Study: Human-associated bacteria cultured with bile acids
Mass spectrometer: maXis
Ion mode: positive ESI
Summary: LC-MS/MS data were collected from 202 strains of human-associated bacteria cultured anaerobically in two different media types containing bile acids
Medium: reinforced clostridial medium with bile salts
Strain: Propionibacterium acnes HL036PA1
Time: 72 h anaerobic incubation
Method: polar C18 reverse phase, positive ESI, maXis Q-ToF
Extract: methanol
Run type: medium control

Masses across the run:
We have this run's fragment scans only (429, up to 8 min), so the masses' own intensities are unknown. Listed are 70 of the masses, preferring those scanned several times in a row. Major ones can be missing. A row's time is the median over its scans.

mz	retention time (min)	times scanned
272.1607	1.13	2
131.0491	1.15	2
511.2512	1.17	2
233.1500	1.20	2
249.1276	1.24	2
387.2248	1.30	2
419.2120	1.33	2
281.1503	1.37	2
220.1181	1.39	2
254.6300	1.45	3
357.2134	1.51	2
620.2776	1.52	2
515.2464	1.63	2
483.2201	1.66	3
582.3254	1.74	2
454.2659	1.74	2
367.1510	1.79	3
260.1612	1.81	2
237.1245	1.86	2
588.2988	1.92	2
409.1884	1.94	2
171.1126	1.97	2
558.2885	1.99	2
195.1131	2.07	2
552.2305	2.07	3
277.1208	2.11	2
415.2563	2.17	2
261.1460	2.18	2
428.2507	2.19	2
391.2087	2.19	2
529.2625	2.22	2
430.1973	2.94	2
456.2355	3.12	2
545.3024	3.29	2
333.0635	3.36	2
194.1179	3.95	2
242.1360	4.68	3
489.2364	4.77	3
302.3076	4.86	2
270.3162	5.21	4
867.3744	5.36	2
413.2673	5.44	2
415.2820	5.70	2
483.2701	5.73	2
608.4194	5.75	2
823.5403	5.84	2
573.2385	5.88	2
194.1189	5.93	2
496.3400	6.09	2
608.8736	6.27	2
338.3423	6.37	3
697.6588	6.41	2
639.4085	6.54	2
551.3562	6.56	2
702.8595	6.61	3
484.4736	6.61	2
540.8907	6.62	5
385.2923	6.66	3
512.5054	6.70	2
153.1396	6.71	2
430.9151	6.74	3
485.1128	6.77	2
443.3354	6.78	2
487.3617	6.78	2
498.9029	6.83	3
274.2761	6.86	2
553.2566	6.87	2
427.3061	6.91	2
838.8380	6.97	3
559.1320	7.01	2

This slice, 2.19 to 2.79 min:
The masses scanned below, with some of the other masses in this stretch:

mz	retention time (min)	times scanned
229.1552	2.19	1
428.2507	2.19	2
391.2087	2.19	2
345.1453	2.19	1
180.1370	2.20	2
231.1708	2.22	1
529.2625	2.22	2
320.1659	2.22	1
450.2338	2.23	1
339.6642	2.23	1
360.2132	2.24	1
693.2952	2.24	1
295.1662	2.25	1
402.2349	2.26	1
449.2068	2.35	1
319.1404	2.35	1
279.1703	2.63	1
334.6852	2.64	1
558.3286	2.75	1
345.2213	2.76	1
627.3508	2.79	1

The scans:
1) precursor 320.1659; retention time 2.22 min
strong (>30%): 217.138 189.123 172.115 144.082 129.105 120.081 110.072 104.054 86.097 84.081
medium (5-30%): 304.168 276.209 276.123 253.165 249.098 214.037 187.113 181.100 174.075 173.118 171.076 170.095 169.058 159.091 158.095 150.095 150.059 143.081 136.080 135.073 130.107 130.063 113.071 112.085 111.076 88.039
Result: Fragments with one fitting formula: 144.082 C10H10N+, 120.081 C8H10N+, 113.071 C5H9N2O+, 88.039 C3H6NO2+, 86.097 C5H12N+, 84.081 C5H10N+. Commonly read as 120.081 (phenylalanine immonium), 86.097 (leucine or isoleucine immonium), 84.081 (lysine or pipecolate immonium), though other structures fit.

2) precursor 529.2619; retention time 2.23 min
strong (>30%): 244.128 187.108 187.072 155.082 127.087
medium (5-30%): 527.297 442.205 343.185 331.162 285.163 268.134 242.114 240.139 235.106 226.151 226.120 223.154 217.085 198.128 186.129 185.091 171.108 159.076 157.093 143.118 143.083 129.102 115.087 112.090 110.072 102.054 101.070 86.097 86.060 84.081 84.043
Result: Fragments with one fitting formula: 115.087 C5H11N2O+, 102.054 C4H8NO2+, 86.097 C5H12N+, 86.060 C4H8NO+, 84.081 C5H10N+. Commonly read as 84.081 (lysine or pipecolate immonium), though other structures fit.

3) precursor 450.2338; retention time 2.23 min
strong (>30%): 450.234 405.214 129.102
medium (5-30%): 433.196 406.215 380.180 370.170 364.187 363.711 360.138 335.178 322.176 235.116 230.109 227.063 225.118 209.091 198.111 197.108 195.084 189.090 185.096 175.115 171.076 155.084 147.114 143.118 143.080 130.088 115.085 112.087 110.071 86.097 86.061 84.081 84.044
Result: Ion C19H33N5NaO6+, likely [M+Na]+ of C19H33N5O6; structure open. Another ion of the same compound would help confirm this. Estimated probability 0.82.
Fragment ions: 84.044 = C4H6NO+ | 84.081 = C5H10N+ | 86.061 = C4H8NO+ | 86.097 = C5H12N+ | 110.071 = C5H8N3+ | 112.087 = C5H10N3+ | 129.102 = C6H13N2O+ | 143.118 = C7H15N2O+ | 171.076 = C7H11N2O3+ | 185.096 = C13H13O+ | 197.108 = C13H13N2+ | 198.111 = C8H17NNaO3+ | 209.091 = C10H13N2O3+ | 235.116 = C9H16N4NaO2+ | 364.187 = C18H26N3O5+ | 370.170 = C13H25N5NaO6+ loss of C6H8 | 450.234 = precursor

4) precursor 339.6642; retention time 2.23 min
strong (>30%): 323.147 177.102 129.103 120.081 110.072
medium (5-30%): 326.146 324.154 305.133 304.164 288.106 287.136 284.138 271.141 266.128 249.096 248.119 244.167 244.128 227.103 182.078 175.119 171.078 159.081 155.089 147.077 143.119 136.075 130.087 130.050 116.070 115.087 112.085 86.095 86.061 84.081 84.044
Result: Fragments with one fitting formula: 130.087 C6H12NO2+, 130.050 C5H8NO3+, 129.103 C6H13N2O+, 120.081 C8H10N+, 116.070 C5H10NO2+, 115.087 C5H11N2O+, 86.061 C4H8NO+, 84.081 C5H10N+, 84.044 C4H6NO+. Commonly read as 120.081 (phenylalanine immonium), though other structures fit.

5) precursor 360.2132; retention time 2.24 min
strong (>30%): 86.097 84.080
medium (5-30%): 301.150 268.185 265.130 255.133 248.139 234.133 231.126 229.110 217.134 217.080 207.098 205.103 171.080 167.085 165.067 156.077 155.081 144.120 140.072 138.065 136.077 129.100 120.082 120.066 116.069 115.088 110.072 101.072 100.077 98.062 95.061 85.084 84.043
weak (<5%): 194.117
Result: Ion C16H30N3O6+, likely [M+H]+ of C16H29N3O6; structure open. This scan alone may not settle the call. Estimated probability 0.83.
Fragment ions: 84.080 = C5H10N+ | 86.097 = C5H12N+ | 100.077 = C5H10NO+ | 101.072 = C4H9N2O+ | 110.072 = C5H8N3+ | 120.066 = C4H10NO3+ | 138.065 = C6H8N3O+ | 140.072 = C7H10NO2+ | 155.081 = C7H11N2O2+ | 156.077 = C6H10N3O2+ | 167.085 = C13H11+ | 171.080 = C12H11O+ | 194.117 = C11H16NO2+ | 207.098 = C7H15N2O5+ | 217.134 = C13H17N2O+ | 234.133 = C10H20NO5+ | 248.139 = C13H18N3O2+ | 255.133 = C12H19N2O4+

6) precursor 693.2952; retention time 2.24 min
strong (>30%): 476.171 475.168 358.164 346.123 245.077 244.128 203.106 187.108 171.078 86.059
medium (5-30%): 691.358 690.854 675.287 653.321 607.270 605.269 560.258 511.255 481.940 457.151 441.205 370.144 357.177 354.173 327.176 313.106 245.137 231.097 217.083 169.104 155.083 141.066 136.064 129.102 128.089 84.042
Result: Candidate ion formulas, none certain: C25H50N4O16P+ 0.10. Precursor loses H2O to 675.287. Fragments with one fitting formula: 141.066 C6H9N2O2+.

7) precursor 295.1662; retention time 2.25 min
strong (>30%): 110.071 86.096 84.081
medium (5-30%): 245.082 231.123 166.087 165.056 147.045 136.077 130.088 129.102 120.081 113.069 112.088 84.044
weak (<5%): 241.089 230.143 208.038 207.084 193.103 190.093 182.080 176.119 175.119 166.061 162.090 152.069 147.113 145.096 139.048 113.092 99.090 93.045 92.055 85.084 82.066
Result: Likely H-Leu-Tyr-OH, CC(C)CC(N)C(=O)NC(Cc1ccc(O)cc1)C(=O)O or a close isomer (C15H22N2O4, [M+H]+). Estimated probability 0.75.
Candidates for C15H22N2O4 [M+H]+, with the chance of each: H-Leu-Tyr-OH, CC(C)CC(N)C(=O)NC(Cc1ccc(O)cc1)C(=O)O, p=0.11 | 2-(6-aminohexanoylamino)-3-(4-hydroxyphenyl)propanoic acid, NCCCCCC(=O)NC(Cc1ccc(O)cc1)C(=O)O, p=0.05 | other, p=0.84
Fragment ions: 84.044 = C4H6NO+ | 84.081 = C5H10N+ | 86.096 = C5H12N+ | 93.045 = C5H5N2+ | 120.081 = C8H10N+ | 129.102 = C6H13N2O+ | 145.096 = C6H13N2O2+ | 147.113 = C6H15N2O2+ | 166.087 = C9H12NO2+

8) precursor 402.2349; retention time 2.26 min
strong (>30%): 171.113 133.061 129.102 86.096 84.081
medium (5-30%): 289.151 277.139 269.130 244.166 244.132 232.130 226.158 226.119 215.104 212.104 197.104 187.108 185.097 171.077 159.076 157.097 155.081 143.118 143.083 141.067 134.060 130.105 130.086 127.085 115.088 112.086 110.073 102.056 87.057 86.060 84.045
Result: Ion C17H32N5O6+, likely [M+H]+ of C17H31N5O6; structure open. Estimated probability 0.76.
Fragment ions: 84.045 = C4H6NO+ | 84.081 = C5H10N+ | 86.060 = C4H8NO+ | 86.096 = C5H12N+ | 102.056 = C4H8NO2+ | 115.088 = C5H11N2O+ | 129.102 = C6H13N2O+ | 130.086 = C6H12NO2+ | 133.061 = C4H9N2O3+ | 134.060 = C8H8NO+ | 143.118 = C7H15N2O+ | 155.081 = C7H11N2O2+ | 157.097 = C7H13N2O2+ | 159.076 = C6H11N2O3+ | 171.077 = C7H11N2O3+ | 171.113 = C8H15N2O2+ | 185.097 = C13H13O+ | 187.108 = C8H15N2O3+ | 197.104 = C8H13N4O2+ | 212.104 = C9H14N3O3+ | 215.104 = C9H15N2O4+ | 226.119 = C10H16N3O3+ | 232.130 = C9H18N3O4+ | 244.132 = C15H18NO2+ | 244.166 = C11H22N3O3+ | 269.130 = C16H17N2O2+ | 277.139 = C11H21N2O6+ | 289.151 = C11H21N4O5+

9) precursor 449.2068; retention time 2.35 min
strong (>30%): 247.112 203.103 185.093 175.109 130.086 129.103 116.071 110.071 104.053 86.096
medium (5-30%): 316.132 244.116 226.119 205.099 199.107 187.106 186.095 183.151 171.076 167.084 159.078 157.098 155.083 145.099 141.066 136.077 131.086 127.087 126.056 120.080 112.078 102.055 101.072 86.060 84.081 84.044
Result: Tentatively CSCCC(NC(=O)C(NC(=O)C(N)C(C)O)C(C)O)C(=O)N1CCCC1C(=O)O or a related isomer (C18H32N4O7S, [M+H]+). Estimated probability 0.55.
Fragment ions: 84.044 = C4H6NO+ | 84.081 = C5H10N+ | 86.060 = C4H8NO+ | 86.096 = C5H12N+ | 101.072 = C4H9N2O+ | 102.055 = C4H8NO2+ | 104.053 = C4H10NS+ | 110.071 = C5H8N3+ | 116.071 = C5H10NO2+ | 120.080 = C8H10N+ | 126.056 = C6H8NO2+ | 127.087 = C6H11N2O+ | 129.103 = C6H13N2O+ | 130.086 = C6H12NO2+ | 131.086 = C10H11+ | 136.077 = C8H10NO+ | 141.066 = C6H9N2O2+ | 157.098 = C7H13N2O2+ | 171.076 = C7H11N2O3+ | 185.093 = C8H13N2O3+ | 203.103 = C8H15N2O4+ | 226.119 = C10H16N3O3+ | 244.116 = C15H18NS+ | 247.112 = C10H19N2O3S+ | 316.132 = C13H22N3O4S+

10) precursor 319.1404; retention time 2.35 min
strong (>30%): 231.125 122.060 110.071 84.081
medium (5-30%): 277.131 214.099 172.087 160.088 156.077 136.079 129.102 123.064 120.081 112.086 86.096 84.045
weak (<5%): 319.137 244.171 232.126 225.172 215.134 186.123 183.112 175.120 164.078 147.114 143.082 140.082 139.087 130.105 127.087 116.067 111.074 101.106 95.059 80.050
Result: Ion C15H19N4O4+, likely [M+H]+ of C15H18N4O4; structure open. Estimated probability 0.80. Class: Carboxylic acids and derivatives.
Fragment ions: 80.050 = C5H6N+ | 84.045 = C4H6NO+ | 84.081 = C5H10N+ | 86.096 = C5H12N+ | 110.071 = C5H8N3+ | 120.081 = C8H10N+ | 122.060 = C7H8NO+ | 129.102 = C6H13N2O+ | 139.087 = C7H11N2O+ | 156.077 = C6H10N3O2+ | 172.087 = C10H10N3+ | 231.125 = C12H15N4O+ loss of C3H4O3 | 319.137 = precursor

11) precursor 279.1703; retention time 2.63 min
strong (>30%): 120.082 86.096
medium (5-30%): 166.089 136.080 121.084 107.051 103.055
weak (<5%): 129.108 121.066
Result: Likely H-Ile-Phe, CCC(C)C(N)C(=O)NC(Cc1ccccc1)C(=O)O or a close isomer (C15H22N2O3, [M+H]+). Estimated probability 0.81.
Fragment ions: 86.096 = C5H12N+ | 103.055 = C8H7+ | 120.082 = C8H10N+

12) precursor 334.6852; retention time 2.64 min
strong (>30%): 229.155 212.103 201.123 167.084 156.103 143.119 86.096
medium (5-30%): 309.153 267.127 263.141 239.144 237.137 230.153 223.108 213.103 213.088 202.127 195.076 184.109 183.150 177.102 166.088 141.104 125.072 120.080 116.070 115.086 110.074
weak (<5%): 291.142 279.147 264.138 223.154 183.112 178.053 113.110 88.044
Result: Fragments with one fitting formula: 125.072 C6H9N2O+, 116.070 C5H10NO2+, 115.086 C5H11N2O+, 86.096 C5H12N+. Commonly read as 86.096 (leucine or isoleucine immonium), though other structures fit.

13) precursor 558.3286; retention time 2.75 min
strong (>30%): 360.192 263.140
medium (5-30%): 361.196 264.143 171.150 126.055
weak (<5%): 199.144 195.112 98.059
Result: Likely CC(C)C(N)C(=O)NC(C(=O)N1CCCC1C(=O)N1CCCC1C(=O)NC(Cc1ccccc1)C(=O)O)C(C)C or a close isomer (C29H43N5O6, [M+H]+). Estimated probability 0.78.
Fragment ions: 98.059 = C5H8NO+ | 126.055 = C6H8NO2+ | 171.150 = C9H19N2O+ | 199.144 = C10H19N2O2+ | 263.140 = C14H19N2O3+ | 360.192 = C19H26N3O4+

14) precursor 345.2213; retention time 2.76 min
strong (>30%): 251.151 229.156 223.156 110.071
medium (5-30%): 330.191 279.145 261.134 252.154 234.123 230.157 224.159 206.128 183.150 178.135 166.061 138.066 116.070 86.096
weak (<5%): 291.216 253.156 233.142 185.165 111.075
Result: Probably not a sample metabolite as such: magnesium adduct ion, MgC13H34N2O5Na+. Estimated probability 0.51.

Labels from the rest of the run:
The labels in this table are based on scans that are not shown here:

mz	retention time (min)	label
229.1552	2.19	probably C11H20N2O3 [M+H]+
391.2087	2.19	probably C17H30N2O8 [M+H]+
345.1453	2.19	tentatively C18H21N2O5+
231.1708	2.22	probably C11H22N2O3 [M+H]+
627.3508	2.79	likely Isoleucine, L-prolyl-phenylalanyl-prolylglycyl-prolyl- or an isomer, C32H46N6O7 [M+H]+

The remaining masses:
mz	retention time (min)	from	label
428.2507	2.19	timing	probably [M+H]+ of the molecule that gives 450.2338 (C19H33N5O6)
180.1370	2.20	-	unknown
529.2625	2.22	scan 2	unknown
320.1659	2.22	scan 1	unknown
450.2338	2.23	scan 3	probably C19H33N5O6 [M+Na]+
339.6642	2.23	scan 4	unknown
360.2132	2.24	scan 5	probably C16H29N3O6 [M+H]+
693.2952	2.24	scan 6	unknown
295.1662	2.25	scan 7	likely H-Leu-Tyr-OH or an isomer, C15H22N2O4 [M+H]+
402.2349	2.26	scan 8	probably C17H31N5O6 [M+H]+
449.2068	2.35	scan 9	tentatively CSCCC(NC(=O)C(NC(=O)C(N)C(C)O)C(C)O)C(=O)N1CCCC1C(=O)O or an isomer, C18H32N4O7S [M+H]+
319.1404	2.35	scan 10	probably C15H18N4O4 [M+H]+
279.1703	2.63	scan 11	likely H-Ile-Phe or an isomer, C15H22N2O3 [M+H]+
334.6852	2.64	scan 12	unknown
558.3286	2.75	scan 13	likely CC(C)C(N)C(=O)NC(C(=O)N1CCCC1C(=O)N1CCCC1C(=O)NC(Cc1ccccc1)C(=O)O)C(C)C or an isomer, C29H43N5O6 [M+H]+
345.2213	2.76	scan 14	probably a magnesium adduct ion

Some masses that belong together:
- At 2.23 min, 2 masses probably come from one molecule, C19H33N5O6: 450.2338 [M+Na]+ and 428.2507 [M+H]+.